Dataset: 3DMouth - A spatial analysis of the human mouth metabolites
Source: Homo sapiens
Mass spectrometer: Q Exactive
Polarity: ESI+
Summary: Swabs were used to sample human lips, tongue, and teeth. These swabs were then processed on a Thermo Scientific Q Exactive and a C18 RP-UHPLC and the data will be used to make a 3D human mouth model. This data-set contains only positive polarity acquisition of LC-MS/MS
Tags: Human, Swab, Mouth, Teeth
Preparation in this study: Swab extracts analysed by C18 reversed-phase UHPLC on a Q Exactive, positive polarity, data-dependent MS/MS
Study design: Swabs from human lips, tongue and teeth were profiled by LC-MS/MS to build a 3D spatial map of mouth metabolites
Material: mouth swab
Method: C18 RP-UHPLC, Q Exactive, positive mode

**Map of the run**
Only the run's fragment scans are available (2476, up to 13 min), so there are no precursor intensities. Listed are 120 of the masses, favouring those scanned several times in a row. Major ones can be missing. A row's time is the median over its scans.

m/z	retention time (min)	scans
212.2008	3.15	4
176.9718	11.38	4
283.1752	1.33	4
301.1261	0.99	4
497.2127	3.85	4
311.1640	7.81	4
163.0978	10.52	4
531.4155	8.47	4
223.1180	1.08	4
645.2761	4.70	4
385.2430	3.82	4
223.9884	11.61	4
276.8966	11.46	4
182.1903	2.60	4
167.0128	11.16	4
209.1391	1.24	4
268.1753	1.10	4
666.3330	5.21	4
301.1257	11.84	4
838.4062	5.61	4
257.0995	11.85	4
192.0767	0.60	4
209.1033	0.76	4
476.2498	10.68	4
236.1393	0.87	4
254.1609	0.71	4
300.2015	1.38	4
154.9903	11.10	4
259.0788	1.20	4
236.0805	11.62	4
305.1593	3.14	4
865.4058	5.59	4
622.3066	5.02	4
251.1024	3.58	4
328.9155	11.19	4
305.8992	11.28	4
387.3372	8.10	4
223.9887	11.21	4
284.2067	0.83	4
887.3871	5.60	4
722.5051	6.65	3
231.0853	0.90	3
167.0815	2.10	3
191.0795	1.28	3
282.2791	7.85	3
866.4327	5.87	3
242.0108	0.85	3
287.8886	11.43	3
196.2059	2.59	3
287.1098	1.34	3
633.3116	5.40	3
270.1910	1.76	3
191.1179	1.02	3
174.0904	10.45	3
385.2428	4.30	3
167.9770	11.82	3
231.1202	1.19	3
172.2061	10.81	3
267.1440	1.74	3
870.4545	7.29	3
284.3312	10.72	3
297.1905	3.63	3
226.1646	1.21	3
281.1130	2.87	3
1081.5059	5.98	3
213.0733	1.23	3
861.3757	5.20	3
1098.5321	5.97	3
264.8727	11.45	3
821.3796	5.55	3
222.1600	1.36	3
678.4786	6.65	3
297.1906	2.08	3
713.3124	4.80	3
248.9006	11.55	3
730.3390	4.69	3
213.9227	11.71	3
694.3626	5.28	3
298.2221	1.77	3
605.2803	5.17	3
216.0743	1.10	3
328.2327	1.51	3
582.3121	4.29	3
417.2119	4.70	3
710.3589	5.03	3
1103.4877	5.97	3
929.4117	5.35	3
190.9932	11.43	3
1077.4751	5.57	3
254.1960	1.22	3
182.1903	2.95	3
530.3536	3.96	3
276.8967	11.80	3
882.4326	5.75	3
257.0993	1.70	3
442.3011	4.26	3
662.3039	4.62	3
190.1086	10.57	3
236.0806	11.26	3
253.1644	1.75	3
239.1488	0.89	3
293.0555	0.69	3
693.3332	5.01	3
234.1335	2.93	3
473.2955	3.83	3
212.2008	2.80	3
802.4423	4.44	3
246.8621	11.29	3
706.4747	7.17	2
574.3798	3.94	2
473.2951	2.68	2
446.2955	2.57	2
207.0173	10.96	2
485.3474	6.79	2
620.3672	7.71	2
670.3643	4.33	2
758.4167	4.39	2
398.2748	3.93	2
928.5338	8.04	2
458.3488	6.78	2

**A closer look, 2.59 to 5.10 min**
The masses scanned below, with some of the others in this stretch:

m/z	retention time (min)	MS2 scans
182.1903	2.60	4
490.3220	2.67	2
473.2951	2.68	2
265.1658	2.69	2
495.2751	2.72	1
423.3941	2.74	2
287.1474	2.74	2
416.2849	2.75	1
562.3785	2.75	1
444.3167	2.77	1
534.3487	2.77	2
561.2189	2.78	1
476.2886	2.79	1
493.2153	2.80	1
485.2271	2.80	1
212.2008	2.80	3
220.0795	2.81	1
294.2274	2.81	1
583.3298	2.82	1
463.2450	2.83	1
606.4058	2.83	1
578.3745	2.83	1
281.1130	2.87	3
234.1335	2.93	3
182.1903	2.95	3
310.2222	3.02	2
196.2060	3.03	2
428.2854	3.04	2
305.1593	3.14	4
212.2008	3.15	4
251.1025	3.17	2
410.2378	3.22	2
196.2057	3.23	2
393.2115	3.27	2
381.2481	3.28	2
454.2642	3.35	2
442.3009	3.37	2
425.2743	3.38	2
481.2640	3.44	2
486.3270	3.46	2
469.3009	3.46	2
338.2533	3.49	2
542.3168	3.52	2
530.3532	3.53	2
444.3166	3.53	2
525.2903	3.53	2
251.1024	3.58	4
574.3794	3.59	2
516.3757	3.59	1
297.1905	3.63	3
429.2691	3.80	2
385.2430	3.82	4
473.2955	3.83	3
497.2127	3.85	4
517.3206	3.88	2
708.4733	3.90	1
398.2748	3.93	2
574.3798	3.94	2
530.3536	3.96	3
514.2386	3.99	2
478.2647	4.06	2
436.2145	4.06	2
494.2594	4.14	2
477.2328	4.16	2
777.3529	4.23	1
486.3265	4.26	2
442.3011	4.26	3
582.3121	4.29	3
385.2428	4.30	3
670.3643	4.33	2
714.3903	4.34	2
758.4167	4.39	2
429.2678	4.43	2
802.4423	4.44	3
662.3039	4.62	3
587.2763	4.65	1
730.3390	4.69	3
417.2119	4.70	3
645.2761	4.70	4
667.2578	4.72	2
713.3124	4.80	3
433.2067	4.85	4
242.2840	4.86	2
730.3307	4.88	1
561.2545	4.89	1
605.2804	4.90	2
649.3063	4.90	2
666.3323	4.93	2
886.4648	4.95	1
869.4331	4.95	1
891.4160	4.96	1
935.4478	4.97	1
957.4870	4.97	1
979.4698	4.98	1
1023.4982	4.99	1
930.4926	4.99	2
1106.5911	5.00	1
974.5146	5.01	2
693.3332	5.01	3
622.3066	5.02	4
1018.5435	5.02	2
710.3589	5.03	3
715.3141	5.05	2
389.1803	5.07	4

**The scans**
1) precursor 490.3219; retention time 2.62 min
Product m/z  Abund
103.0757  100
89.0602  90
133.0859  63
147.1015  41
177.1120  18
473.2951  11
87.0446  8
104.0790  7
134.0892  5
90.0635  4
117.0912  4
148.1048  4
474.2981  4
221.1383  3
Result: [M+NH4]+ of C21H44O11, probably COCCOCCOCCOCCOCCOCCOCCOCCOCCOCCO. Class: Organooxygen compounds.
Peak formulas, by exact mass: 87.0446 = C4H7O2+ | 89.0602 = C4H9O2+ | 103.0757 = C5H11O2+ (*CCOCCOC) | 147.1015 = C7H15O3+ (*CCOCCOCCOC) | 177.1120 = C8H17O4+ | 473.2951 = C21H45O11+ (NH3 lost)
Possible structures for C21H44O11 [M+NH4]+ (probability): COCCOCCOCCOCCOCCOCCOCCOCCOCCOCCO (75%) | other (25%)

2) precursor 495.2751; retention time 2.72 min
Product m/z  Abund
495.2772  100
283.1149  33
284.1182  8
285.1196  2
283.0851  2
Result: Appears at about the same time as scan 1, and together they fit one molecule, C21H44O11, as [M+NH4]+ there and [M+Na]+ here. That would make the ion C21H44NaO11+.

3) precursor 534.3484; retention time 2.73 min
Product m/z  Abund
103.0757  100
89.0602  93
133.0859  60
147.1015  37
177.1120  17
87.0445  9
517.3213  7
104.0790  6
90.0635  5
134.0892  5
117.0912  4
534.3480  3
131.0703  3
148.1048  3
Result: [M+NH4]+ of C23H48O12, probably COCCOCCOCCOCCOCCOCCOCCOCCOCCOCCOCCO. Class: Organooxygen compounds.
Peak formulas, by exact mass: 87.0445 = C4H7O2+ | 89.0602 = C4H9O2+ | 103.0757 = C5H11O2+ (*CCOCCOC) | 147.1015 = C7H15O3+ (*CCOCCOCCOC) | 177.1120 = C8H17O4+ | 517.3213 = C23H49O12+ (NH3 lost) | 534.3480 = precursor
Possible structures for C23H48O12 [M+NH4]+ (probability): COCCOCCOCCOCCOCCOCCOCCOCCOCCOCCOCCO (77%) | other (23%)

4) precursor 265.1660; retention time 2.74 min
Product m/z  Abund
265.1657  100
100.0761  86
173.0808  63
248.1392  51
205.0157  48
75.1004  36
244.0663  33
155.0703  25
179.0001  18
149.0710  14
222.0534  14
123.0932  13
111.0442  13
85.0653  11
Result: Likely formula C13H20N4O2 ([M+H]+, ion C13H21N4O2+).
Peak formulas, by exact mass: 85.0653 = C5H9O+ | 100.0761 = C5H10NO+ | 111.0442 = C6H7O2+ | 123.0932 = C7H11N2+ | 149.0710 = C8H9N2O+ | 248.1392 = C13H18N3O2+ (NH3 lost) | 265.1657 = precursor

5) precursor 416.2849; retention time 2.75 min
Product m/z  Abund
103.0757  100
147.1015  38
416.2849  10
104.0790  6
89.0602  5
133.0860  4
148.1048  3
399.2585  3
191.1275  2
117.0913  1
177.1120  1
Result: [M+NH4]+ of C18H38O9, probably COCCOCCOCCOCCOCCOCCOCCOCCOC. Class: Organooxygen compounds.
Peak formulas, by exact mass: 89.0602 = C4H9O2+ (*COCCOC) | 103.0757 = C5H11O2+ (*CCOCCOC) | 147.1015 = C7H15O3+ (*CCOCCOCCOC) | 416.2849 = precursor
Possible structures for C18H38O9 [M+NH4]+ (probability): COCCOCCOCCOCCOCCOCCOCCOCCOC (79%) | other (21%)

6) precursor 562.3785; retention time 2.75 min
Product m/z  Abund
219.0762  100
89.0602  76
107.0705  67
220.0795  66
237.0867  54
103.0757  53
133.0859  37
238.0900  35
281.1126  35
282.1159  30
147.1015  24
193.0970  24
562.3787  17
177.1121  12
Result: Small ions: 107.0705 C4H11O3+, 89.0602 C4H9O2+.

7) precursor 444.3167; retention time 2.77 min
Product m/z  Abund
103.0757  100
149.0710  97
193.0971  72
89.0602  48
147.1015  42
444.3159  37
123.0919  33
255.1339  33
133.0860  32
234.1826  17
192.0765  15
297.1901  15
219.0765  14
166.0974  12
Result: Ion formula probably C20H46NO9+.
Peak formulas, by exact mass: 89.0602 = C4H9O2+ | 103.0757 = C5H11O2+ | 147.1015 = C7H15O3+ | 297.1901 = C13H29O7+ | 444.3159 = precursor

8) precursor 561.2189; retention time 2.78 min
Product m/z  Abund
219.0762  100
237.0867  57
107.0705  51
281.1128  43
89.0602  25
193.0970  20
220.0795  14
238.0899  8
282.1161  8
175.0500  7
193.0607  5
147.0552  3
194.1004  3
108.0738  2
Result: Small ions: 107.0705 C4H11O3+, 89.0602 C4H9O2+.

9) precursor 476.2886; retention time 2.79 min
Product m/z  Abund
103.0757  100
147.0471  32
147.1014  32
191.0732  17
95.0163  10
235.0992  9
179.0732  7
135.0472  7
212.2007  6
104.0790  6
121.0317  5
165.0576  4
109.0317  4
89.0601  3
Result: Ion formula probably C20H46NO9S+.
Peak formulas, by exact mass: 95.0163 = C2H7O2S+ | 103.0757 = C5H11O2+ | 121.0317 = C4H9O2S+ | 135.0472 = C5H11O2S+ | 147.0471 = C6H11O2S+ | 147.1014 = C7H15O3+ | 179.0732 = C7H15O3S+ | 191.0732 = C8H15O3S+ | 212.2007 = C13H26NO+ | 235.0992 = C10H19O4S+

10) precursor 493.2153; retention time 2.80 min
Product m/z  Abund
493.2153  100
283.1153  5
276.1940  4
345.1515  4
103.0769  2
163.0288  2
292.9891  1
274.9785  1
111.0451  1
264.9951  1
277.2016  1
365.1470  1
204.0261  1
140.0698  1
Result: Likely formula C22H34N2O9 ([M+Na]+, ion C22H34N2NaO9+). This ion alone may not settle the call.
Peak formulas, by exact mass: 111.0451 = C6H7O2+ | 204.0261 = C8H7NNaO4+ | 264.9951 = C9H6NaO8+ | 276.1940 = C15H27NNaO2+ | 277.2016 = C14H29O5+ | 292.9891 = C10H6NaO9+ | 345.1515 = C14H26NaO8+ | 493.2153 = precursor

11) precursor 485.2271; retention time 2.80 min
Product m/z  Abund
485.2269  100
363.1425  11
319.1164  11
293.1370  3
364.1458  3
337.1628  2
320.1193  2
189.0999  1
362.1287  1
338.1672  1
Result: Likely formula C25H30N6O3 ([M+Na]+, ion C25H30N6NaO3+).
Peak formulas, by exact mass: 319.1164 = C16H16N4NaO2+ | 337.1628 = C17H22N4NaO2+ | 363.1425 = C18H20N4NaO3+ | 485.2269 = precursor

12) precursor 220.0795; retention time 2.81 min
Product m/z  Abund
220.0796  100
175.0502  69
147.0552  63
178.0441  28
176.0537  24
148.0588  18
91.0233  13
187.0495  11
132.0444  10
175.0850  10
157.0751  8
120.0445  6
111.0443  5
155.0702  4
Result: Ion formula C11H11N2O3+; adduct and structure open. The selected precursor is its M+1 isotope peak.

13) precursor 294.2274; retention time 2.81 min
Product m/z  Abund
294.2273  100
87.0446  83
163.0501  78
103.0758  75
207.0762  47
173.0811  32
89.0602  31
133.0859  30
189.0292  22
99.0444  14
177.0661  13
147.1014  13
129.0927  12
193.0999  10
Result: Likely formula C14H28O5 ([M+NH4]+, ion C14H32NO5+). A better scan would help confirm this.
Peak formulas, by exact mass: 87.0446 = C4H7O2+ | 89.0602 = C4H9O2+ | 99.0444 = C5H7O2+ | 103.0758 = C5H11O2+ | 147.1014 = C7H15O3+ | 294.2273 = precursor

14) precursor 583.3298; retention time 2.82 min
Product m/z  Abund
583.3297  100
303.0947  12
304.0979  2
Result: [M+Na]+ of C25H52O13; best candidate, uncertain: COCCOCCOCCOCCOCCOCCOCCOCCOCCOCCOCCOCCO. Class: Organooxygen compounds. This ion alone may not settle the call.
Peak formulas, by exact mass: 303.0947 = C9H19O11+ | 583.3297 = precursor

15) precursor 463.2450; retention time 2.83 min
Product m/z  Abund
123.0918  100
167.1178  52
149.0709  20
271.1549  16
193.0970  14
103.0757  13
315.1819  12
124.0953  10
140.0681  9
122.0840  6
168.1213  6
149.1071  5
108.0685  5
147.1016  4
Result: Appears at about the same time as scan 11, and together they fit one molecule, C25H30N6O3, as [M+Na]+ there and [M+H]+ here. The ion is then C25H31N6O3+.
Peak formulas, by exact mass: 103.0757 = C5H11O2+ | 123.0918 = C7H11N2+ | 147.1016 = C7H15O3+ | 149.0709 = C8H9N2O+ | 149.1071 = C9H13N2+ | 167.1178 = C9H15N2O+ | 193.0970 = C10H13N2O2+ | 271.1549 = C15H19N4O+ | 315.1819 = C17H23N4O2+

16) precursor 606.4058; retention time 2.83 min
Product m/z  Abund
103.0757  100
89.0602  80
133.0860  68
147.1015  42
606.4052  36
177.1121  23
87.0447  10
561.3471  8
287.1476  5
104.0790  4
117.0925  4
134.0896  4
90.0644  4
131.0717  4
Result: Likely formula C27H56O13 ([M+NH4]+, ion C27H60NO13+). Class: Organooxygen compounds.
Peak formulas, by exact mass: 87.0447 = C4H7O2+ | 89.0602 = C4H9O2+ | 103.0757 = C5H11O2+ | 117.0925 = C6H13O2+ | 147.1015 = C7H15O3+ | 177.1121 = C8H17O4+ | 287.1476 = C14H23O6+ | 561.3471 = C25H53O13+ (C2H7N lost) | 606.4052 = precursor
Possible structures for C27H56O13 [M+NH4]+ (probability): CCOCCOCCOCCOCCOCCOCCOCCOCCOCCOCCOCCOCCOC (40%) | CCCOCCOCCOCCOCCOCCOCCOCCOCCOCCOCCOCCOCCO (6%) | other (54%)

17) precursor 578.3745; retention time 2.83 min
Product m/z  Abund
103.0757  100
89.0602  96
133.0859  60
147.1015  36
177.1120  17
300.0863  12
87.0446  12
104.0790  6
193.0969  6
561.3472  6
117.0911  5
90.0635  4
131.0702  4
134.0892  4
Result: Appears at about the same time as scan 14, and together they fit one molecule, C25H52O13, as [M+Na]+ there and [M+NH4]+ here. [M+NH4]+ of C25H52O13, probably COCCOCCOCCOCCOCCOCCOCCOCCOCCOCCOCCOCCO. Class: Organooxygen compounds.
Peak formulas, by exact mass: 87.0446 = C4H7O2+ | 89.0602 = C4H9O2+ | 103.0757 = C5H11O2+ (*CCOCCOC) | 117.0911 = C6H13O2+ | 131.0702 = C6H11O3+ | 147.1015 = C7H15O3+ (*CCOCCOCCOC) | 177.1120 = C8H17O4+ | 561.3472 = C25H53O13+ (NH3 lost)
Possible structures for C25H52O13 [M+NH4]+ (probability): COCCOCCOCCOCCOCCOCCOCCOCCOCCOCCOCCOCCO (70%) | other (30%)

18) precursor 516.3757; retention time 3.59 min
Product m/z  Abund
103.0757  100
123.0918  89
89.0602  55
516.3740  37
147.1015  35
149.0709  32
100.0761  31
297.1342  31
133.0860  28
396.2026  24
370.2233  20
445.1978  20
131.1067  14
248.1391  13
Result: Ion formula C24H54NO10+; adduct and structure open. Class: Organooxygen compounds.
Peak formulas, by exact mass: 89.0602 = C4H9O2+ | 103.0757 = C5H11O2+ | 131.1067 = C7H15O2+ | 147.1015 = C7H15O3+ | 516.3740 = precursor

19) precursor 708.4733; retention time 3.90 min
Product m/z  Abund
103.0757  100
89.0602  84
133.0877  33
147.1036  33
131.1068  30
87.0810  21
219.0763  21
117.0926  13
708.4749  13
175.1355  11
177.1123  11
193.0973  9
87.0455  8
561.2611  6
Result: Ion formula C32H70NO15+; adduct and structure open. Class: Organooxygen compounds.
Peak formulas, by exact mass: 87.0455 = C4H7O2+ | 87.0810 = C5H11O+ | 89.0602 = C4H9O2+ | 103.0757 = C5H11O2+ | 117.0926 = C6H13O2+ | 131.1068 = C7H15O2+ | 175.1355 = C12H17N+• | 177.1123 = C8H17O4+ | 708.4749 = precursor

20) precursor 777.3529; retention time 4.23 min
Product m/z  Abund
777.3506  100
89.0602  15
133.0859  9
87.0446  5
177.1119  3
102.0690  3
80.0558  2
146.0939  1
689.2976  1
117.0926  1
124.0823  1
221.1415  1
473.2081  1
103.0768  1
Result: Ion formula C34H58NaO18+; adduct and structure open. This ion alone may not settle the call.
Peak formulas, by exact mass: 87.0446 = C4H7O2+ | 89.0602 = C4H9O2+ | 103.0768 = C5H11O2+ | 117.0926 = C6H13O2+ | 177.1119 = C8H17O4+ | 689.2976 = C30H50NaO16+ (C4H8O2 lost) | 777.3506 = precursor

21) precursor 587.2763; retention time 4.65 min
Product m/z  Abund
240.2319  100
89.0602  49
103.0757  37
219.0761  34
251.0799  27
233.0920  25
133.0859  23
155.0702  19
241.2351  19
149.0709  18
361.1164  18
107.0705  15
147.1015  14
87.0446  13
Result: Small ions: 107.0705 C4H11O3+, 89.0602 C4H9O2+, 87.0446 C4H7O2+.

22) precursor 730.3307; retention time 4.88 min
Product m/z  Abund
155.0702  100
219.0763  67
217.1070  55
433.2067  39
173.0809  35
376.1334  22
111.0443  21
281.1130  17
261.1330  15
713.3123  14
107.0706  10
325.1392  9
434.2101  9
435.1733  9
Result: Small ions: 107.0706 C4H11O3+. Candidate ion formulas, none certain: C40H48N3O10+ 0.12.

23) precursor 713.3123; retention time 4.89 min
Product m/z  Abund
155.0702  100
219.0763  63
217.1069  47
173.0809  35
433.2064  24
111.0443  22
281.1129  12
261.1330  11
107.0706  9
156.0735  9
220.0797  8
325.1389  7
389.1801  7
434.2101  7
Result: Small ions: 107.0706 C4H11O3+.

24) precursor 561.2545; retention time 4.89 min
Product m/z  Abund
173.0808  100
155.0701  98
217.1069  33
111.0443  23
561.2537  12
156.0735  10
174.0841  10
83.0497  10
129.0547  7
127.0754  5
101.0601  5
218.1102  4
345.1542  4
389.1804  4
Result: Ion formula probably C26H41O13+. This ion alone may not settle the call.
Peak formulas, by exact mass: 83.0497 = C5H7O+ | 101.0601 = C5H9O2+ | 111.0443 = C6H7O2+ | 127.0754 = C7H11O2+ | 129.0547 = C6H9O3+ | 173.0808 = C8H13O4+ | 217.1069 = C10H17O5+ | 345.1542 = C16H25O8+ | 389.1804 = C18H29O9+ | 561.2537 = precursor

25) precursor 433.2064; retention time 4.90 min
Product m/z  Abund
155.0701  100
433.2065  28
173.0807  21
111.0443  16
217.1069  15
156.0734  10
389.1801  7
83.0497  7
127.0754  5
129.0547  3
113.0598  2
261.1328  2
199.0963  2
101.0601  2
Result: [M+H]+ of C20H32O10; best candidate, uncertain: 1,4,7,14,17,20-hexaoxacyclohexacosane-8,13,21,26-tetrone, O=C1CCCCC(=O)OCCOCCOC(=O)CCCCC(=O)OCCOCCO1. Class: Carboxylic acids and derivatives.
Peak formulas, by exact mass: 83.0497 = C5H7O+ | 111.0443 = C6H7O2+ | 127.0754 = C7H11O2+ | 173.0807 = C8H13O4+ | 217.1069 = C10H17O5+ | 389.1801 = C18H29O9+ (C2H4O lost) | 433.2065 = precursor
Possible structures for C20H32O10 [M+H]+ (probability): 1,4,7,14,17,20-hexaoxacyclohexacosane-8,13,21,26-tetrone, O=C1CCCCC(=O)OCCOCCOC(=O)CCCCC(=O)OCCOCCO1 (67%) | other (33%)

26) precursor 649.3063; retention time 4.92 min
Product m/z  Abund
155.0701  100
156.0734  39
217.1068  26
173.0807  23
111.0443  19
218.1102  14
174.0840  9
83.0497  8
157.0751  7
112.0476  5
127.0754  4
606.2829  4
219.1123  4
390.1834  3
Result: Ion formula probably C30H49O15+.
Peak formulas, by exact mass: 83.0497 = C5H7O+ | 111.0443 = C6H7O2+ | 127.0754 = C7H11O2+ | 173.0807 = C8H13O4+ | 217.1068 = C10H17O5+ | 218.1102 = C17H14+•
Possible structures for C30H48O15 [M+H]+ (probability): O=C1CCCCC(=O)OCCOCCOC(=O)CCCCC(=O)OCCOCCOC(=O)CCCCC(=O)OCCOCCO1 (in silico) (22%) | other (78%)

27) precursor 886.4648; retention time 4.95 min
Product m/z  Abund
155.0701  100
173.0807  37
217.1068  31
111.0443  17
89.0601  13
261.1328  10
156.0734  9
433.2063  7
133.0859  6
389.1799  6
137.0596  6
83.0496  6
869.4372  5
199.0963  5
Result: Ion formula probably C40H72NO20+.
Peak formulas, by exact mass: 83.0496 = C5H7O+ | 89.0601 = C4H9O2+ | 111.0443 = C6H7O2+ | 137.0596 = C8H9O2+ | 173.0807 = C8H13O4+ | 199.0963 = C10H15O4+ | 217.1068 = C10H17O5+ | 261.1328 = C12H21O6+ | 389.1799 = C18H29O9+ | 433.2063 = C20H33O10+ | 869.4372 = C40H69O20+ (NH3 lost)

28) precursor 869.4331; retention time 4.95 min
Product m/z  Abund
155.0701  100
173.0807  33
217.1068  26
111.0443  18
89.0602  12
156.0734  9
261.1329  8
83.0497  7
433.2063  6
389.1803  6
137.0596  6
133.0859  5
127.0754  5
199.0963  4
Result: Ion formula probably C40H69O20+. This ion alone may not settle the call.
Peak formulas, by exact mass: 83.0497 = C5H7O+ | 89.0602 = C4H9O2+ | 111.0443 = C6H7O2+ | 127.0754 = C7H11O2+ | 137.0596 = C8H9O2+ | 173.0807 = C8H13O4+ | 199.0963 = C10H15O4+ | 217.1068 = C10H17O5+ | 261.1329 = C12H21O6+ | 389.1803 = C18H29O9+ | 433.2063 = C20H33O10+

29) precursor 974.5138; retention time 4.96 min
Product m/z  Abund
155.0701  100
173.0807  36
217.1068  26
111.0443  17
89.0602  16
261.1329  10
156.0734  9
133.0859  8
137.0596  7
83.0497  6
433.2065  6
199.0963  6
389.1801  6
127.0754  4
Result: Ion formula probably C44H80NO22+.
Peak formulas, by exact mass: 83.0497 = C5H7O+ | 89.0602 = C4H9O2+ | 111.0443 = C6H7O2+ | 127.0754 = C7H11O2+ | 137.0596 = C8H9O2+ | 173.0807 = C8H13O4+ | 199.0963 = C10H15O4+ | 217.1068 = C10H17O5+ | 261.1329 = C12H21O6+ | 389.1801 = C18H29O9+ | 433.2065 = C20H33O10+

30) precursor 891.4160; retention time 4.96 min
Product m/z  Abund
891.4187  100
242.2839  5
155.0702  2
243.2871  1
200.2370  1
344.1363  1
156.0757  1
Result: Ion formula probably C40H68NaO20+. This ion alone may not settle the call.

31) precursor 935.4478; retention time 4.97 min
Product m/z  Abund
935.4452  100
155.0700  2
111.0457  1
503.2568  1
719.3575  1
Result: Ion formula probably C44H71O21+.
Peak formulas, by exact mass: 503.2568 = C35H35O3+ | 935.4452 = precursor

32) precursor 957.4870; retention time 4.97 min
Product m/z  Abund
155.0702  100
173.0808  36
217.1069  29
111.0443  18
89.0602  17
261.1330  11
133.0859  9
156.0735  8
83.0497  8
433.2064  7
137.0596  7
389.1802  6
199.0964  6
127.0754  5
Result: Ion formula probably C44H77O22+. This ion alone may not settle the call.
Peak formulas, by exact mass: 83.0497 = C5H7O+ | 89.0602 = C4H9O2+ | 111.0443 = C6H7O2+ | 127.0754 = C7H11O2+ | 137.0596 = C8H9O2+ | 173.0808 = C8H13O4+ | 199.0964 = C10H15O4+ | 217.1069 = C10H17O5+ | 261.1330 = C12H21O6+ | 389.1802 = C18H29O9+ | 433.2064 = C20H33O10+

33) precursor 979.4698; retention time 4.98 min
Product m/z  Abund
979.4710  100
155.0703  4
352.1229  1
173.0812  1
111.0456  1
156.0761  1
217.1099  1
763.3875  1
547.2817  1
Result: Ion formula probably C44H76NaO22+. This ion alone may not settle the call.
Peak formulas, by exact mass: 111.0456 = C6H7O2+ | 173.0812 = C8H13O4+ | 979.4710 = precursor

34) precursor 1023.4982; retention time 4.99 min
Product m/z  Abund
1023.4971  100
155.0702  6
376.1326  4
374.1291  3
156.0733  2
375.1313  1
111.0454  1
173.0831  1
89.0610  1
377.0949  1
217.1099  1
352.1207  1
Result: Small ions: 111.0454 C6H7O2+, 89.0610 C4H9O2+.

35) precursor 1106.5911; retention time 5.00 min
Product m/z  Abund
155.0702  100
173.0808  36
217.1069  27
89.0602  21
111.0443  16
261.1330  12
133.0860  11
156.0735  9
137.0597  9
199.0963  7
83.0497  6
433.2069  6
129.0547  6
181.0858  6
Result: Likely formula C50H88O25 ([M+NH4]+, ion C50H92NO25+).
Peak formulas, by exact mass: 83.0497 = C5H7O+ | 89.0602 = C4H9O2+ | 111.0443 = C6H7O2+ | 129.0547 = C6H9O3+ | 137.0597 = C8H9O2+ | 173.0808 = C8H13O4+ | 181.0858 = C10H13O3+ | 199.0963 = C10H15O4+ | 217.1069 = C10H17O5+ | 261.1330 = C12H21O6+ | 433.2069 = C20H33O10+

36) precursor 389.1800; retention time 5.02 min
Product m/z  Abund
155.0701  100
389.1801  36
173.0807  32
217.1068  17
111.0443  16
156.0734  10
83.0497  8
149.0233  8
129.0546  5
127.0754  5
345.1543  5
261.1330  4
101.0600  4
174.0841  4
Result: [M+H]+ of C18H28O9; best candidate, uncertain: 1,4,7,14,17-pentaoxacyclotricosane-8,13,18,23-tetrone, O=C1CCCCC(=O)OCCOC(=O)CCCCC(=O)OCCOCCO1.
Peak formulas, by exact mass: 83.0497 = C5H7O+ | 111.0443 = C6H7O2+ | 127.0754 = C7H11O2+ | 129.0546 = C6H9O3+ | 149.0233 = C8H5O3+ | 173.0807 = C8H13O4+ | 217.1068 = C10H17O5+ | 261.1330 = C12H21O6+ | 345.1543 = C16H25O8+ (C2H4O lost) | 389.1801 = precursor
Possible structures for C18H28O9 [M+H]+ (probability): 1,4,7,14,17-pentaoxacyclotricosane-8,13,18,23-tetrone, O=C1CCCCC(=O)OCCOC(=O)CCCCC(=O)OCCOCCO1 (65%) | other (35%)

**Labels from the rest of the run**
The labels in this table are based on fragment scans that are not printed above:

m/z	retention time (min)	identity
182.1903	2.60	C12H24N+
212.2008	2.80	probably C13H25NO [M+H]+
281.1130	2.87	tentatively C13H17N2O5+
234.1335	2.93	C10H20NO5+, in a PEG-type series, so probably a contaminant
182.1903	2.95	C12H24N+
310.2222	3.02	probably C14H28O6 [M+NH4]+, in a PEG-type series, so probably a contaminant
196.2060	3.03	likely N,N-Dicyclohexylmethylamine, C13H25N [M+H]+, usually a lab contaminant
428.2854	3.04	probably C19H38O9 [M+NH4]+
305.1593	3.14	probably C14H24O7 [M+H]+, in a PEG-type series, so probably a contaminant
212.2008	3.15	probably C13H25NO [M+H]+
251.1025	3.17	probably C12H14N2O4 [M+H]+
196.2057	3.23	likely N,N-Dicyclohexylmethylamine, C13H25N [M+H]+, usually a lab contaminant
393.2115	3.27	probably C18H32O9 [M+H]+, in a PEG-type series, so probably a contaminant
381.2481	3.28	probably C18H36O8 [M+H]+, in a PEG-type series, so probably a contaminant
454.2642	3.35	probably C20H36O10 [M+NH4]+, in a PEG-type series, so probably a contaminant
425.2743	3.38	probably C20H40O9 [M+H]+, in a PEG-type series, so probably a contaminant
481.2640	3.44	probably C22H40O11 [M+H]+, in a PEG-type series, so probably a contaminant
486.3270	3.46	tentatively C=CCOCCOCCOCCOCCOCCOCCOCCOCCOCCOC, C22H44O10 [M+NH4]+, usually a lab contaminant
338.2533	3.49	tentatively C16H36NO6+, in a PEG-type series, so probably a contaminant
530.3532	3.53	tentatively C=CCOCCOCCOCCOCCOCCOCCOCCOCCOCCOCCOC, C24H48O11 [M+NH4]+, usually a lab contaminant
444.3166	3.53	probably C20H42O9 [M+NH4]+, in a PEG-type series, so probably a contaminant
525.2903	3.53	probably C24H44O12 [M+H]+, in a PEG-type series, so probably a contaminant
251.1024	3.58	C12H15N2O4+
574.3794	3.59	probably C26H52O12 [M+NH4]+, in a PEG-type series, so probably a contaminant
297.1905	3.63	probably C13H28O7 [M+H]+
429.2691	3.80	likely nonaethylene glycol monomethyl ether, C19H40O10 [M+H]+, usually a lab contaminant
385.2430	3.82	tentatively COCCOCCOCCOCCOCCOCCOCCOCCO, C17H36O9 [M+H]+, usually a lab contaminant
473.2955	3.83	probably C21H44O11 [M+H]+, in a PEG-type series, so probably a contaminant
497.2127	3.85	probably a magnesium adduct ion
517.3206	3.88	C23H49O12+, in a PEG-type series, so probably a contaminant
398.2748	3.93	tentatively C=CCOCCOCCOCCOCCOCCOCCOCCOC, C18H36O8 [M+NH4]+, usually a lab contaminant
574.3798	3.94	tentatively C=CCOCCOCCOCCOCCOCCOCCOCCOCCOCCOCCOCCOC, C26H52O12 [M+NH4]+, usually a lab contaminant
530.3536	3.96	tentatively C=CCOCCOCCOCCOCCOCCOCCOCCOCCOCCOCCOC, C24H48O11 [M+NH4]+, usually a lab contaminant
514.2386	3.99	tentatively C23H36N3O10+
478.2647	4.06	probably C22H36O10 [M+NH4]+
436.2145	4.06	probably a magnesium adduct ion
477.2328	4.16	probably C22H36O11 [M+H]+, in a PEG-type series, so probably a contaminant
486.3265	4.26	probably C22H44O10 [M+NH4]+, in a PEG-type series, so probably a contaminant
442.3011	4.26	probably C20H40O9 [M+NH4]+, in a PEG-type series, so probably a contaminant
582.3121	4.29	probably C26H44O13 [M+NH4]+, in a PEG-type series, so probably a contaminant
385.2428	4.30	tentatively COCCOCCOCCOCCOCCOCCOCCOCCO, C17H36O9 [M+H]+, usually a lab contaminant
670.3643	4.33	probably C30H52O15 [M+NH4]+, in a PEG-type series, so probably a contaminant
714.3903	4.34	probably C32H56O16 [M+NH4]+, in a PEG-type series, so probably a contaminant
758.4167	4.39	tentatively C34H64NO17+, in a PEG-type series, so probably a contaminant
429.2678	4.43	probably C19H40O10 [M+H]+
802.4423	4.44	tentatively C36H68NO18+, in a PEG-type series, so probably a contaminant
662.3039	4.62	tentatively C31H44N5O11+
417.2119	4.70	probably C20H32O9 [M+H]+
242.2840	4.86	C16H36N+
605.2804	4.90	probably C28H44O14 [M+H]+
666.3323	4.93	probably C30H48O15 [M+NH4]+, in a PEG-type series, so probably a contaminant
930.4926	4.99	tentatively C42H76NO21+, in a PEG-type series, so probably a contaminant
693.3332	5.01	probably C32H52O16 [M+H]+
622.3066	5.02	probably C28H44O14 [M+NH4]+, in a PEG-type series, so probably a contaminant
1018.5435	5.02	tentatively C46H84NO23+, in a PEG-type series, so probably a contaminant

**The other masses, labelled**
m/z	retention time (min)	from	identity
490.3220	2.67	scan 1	likely COCCOCCOCCOCCOCCOCCOCCOCCOCCOCCO, C21H44O11 [M+NH4]+, usually a lab contaminant
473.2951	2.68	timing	probably [M+H]+ of the molecule that gives 490.3220 (likely COCCOCCOCCOCCOCCOCCOCCOCCOCCOCCO), usually a lab contaminant
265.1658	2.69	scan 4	probably C13H20N4O2 [M+H]+
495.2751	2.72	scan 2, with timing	probably [M+Na]+ of the molecule that gives 490.3220 (likely COCCOCCOCCOCCOCCOCCOCCOCCOCCOCCO), usually a lab contaminant
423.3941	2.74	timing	probably [2M+H]+ of the molecule that gives 212.2008 (C13H25NO)
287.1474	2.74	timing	probably [M+Na]+ of the molecule that gives 265.1658 (C13H20N4O2)
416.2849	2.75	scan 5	likely COCCOCCOCCOCCOCCOCCOCCOCCOC, C18H38O9 [M+NH4]+, usually a lab contaminant
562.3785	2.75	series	likely a PEG-type polymer or detergent, one of a series 44.026 Da apart in neutral mass
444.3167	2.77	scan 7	tentatively C20H46NO9+
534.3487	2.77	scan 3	likely COCCOCCOCCOCCOCCOCCOCCOCCOCCOCCOCCO, C23H48O12 [M+NH4]+, usually a lab contaminant
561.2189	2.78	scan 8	unassigned
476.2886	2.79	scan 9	tentatively C20H46NO9S+, in a PEG-type series, so probably a contaminant
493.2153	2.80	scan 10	probably C22H34N2O9 [M+Na]+
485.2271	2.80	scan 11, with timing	probably [M+Na]+ of the molecule that gives 463.2450 (C25H30N6O3)
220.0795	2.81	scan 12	perhaps an isotope peak of C11H11N2O3+
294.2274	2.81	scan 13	probably C14H28O5 [M+NH4]+, in a PEG-type series, so probably a contaminant
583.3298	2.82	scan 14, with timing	probably [M+Na]+ of the molecule that gives 578.3745 (likely COCCOCCOCCOCCOCCOCCOCCOCCOCCOCCOCCOCCO), usually a lab contaminant
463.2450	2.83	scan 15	probably C25H30N6O3 [M+H]+
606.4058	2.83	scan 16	probably C27H56O13 [M+NH4]+, in a PEG-type series, so probably a contaminant
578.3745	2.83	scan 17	likely COCCOCCOCCOCCOCCOCCOCCOCCOCCOCCOCCOCCO, C25H52O13 [M+NH4]+, usually a lab contaminant
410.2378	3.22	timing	probably [M+NH4]+ of the molecule that gives 393.2115 (C18H32O9), in a PEG-type series, so probably a contaminant
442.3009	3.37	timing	probably [M+NH4]+ of the molecule that gives 425.2743 (C20H40O9), in a PEG-type series, so probably a contaminant
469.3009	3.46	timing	probably [M+H]+ of the molecule that gives 486.3270 (tentatively C=CCOCCOCCOCCOCCOCCOCCOCCOCCOCCOC), usually a lab contaminant
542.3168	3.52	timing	probably [M+NH4]+ of the molecule that gives 525.2903 (C24H44O12), in a PEG-type series, so probably a contaminant
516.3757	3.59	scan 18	C24H54NO10+
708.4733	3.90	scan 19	C32H70NO15+, in a PEG-type series, so probably a contaminant
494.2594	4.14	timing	probably [M+NH4]+ of the molecule that gives 477.2328 (C22H36O11), in a PEG-type series, so probably a contaminant
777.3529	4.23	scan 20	probably C34H58NaO18+
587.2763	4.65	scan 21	unassigned
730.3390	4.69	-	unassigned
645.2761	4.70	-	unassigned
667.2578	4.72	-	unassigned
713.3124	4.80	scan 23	unassigned
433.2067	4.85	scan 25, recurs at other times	tentatively 1,4,7,14,17,20-hexaoxacyclohexacosane-8,13,21,26-tetrone, C20H32O10 [M+H]+, usually a lab contaminant (perhaps background, or a peak's tail)
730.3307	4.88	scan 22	unassigned
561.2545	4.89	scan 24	tentatively C26H41O13+
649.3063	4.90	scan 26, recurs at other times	tentatively C30H49O15+ (perhaps background, or a peak's tail)
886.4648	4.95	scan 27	tentatively C40H72NO20+, in a PEG-type series, so probably a contaminant
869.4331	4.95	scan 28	tentatively C40H69O20+
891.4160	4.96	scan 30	tentatively C40H68NaO20+, in a PEG-type series, so probably a contaminant
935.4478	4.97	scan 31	tentatively C44H71O21+, in a PEG-type series, so probably a contaminant
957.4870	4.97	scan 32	tentatively C44H77O22+
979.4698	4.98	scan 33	tentatively C44H76NaO22+, in a PEG-type series, so probably a contaminant
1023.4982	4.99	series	likely a PEG-type polymer or detergent, one of a series 44.026 Da apart in neutral mass
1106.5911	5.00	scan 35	probably C50H88O25 [M+NH4]+, in a PEG-type series, so probably a contaminant
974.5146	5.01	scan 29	tentatively C44H80NO22+, in a PEG-type series, so probably a contaminant
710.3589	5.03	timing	probably [M+NH4]+ of the molecule that gives 693.3332 (C32H52O16)
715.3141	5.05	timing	probably [M+Na]+ of the molecule that gives 693.3332 (C32H52O16)
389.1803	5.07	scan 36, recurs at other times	tentatively 1,4,7,14,17-pentaoxacyclotricosane-8,13,18,23-tetrone, C18H28O9 [M+H]+, usually a lab contaminant (perhaps background, or a peak's tail)

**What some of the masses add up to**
- At 2.67 min, 3 masses probably come from one molecule, likely COCCOCCOCCOCCOCCOCCOCCOCCOCCOCCO (C21H44O11), usually a lab contaminant: 490.3220 [M+NH4]+, 473.2951 [M+H]+ and 495.2751 [M+Na]+.
- At 2.69 min, 2 masses probably come from one molecule, C13H20N4O2: 265.1658 [M+H]+ and 287.1474 [M+Na]+.
- At 2.80 min, 2 masses probably come from one molecule, C13H25NO: 212.2008 [M+H]+ and 423.3941 [2M+H]+.
- At 2.83 min, 2 masses probably come from one molecule, C25H30N6O3: 463.2450 [M+H]+ and 485.2271 [M+Na]+.
- At 2.83 min, 2 masses probably come from one molecule, likely COCCOCCOCCOCCOCCOCCOCCOCCOCCOCCOCCOCCO (C25H52O13), usually a lab contaminant: 578.3745 [M+NH4]+ and 583.3298 [M+Na]+.
- At 3.27 min, 2 masses probably come from one molecule, C18H32O9, in a PEG-type series, so probably a contaminant: 393.2115 [M+H]+ and 410.2378 [M+NH4]+.
- At 3.38 min, 2 masses probably come from one molecule, C20H40O9, in a PEG-type series, so probably a contaminant: 425.2743 [M+H]+ and 442.3009 [M+NH4]+.
- At 3.46 min, 2 masses probably come from one molecule, tentatively C=CCOCCOCCOCCOCCOCCOCCOCCOCCOCCOC (C22H44O10), usually a lab contaminant: 486.3270 [M+NH4]+ and 469.3009 [M+H]+.
- At 3.53 min, 2 masses probably come from one molecule, C24H44O12, in a PEG-type series, so probably a contaminant: 525.2903 [M+H]+ and 542.3168 [M+NH4]+.
- At 4.16 min, 2 masses probably come from one molecule, C22H36O11, in a PEG-type series, so probably a contaminant: 477.2328 [M+H]+ and 494.2594 [M+NH4]+.
- At 5.01 min, 3 masses probably come from one molecule, C32H52O16: 693.3332 [M+H]+, 715.3141 [M+Na]+ and 710.3589 [M+NH4]+.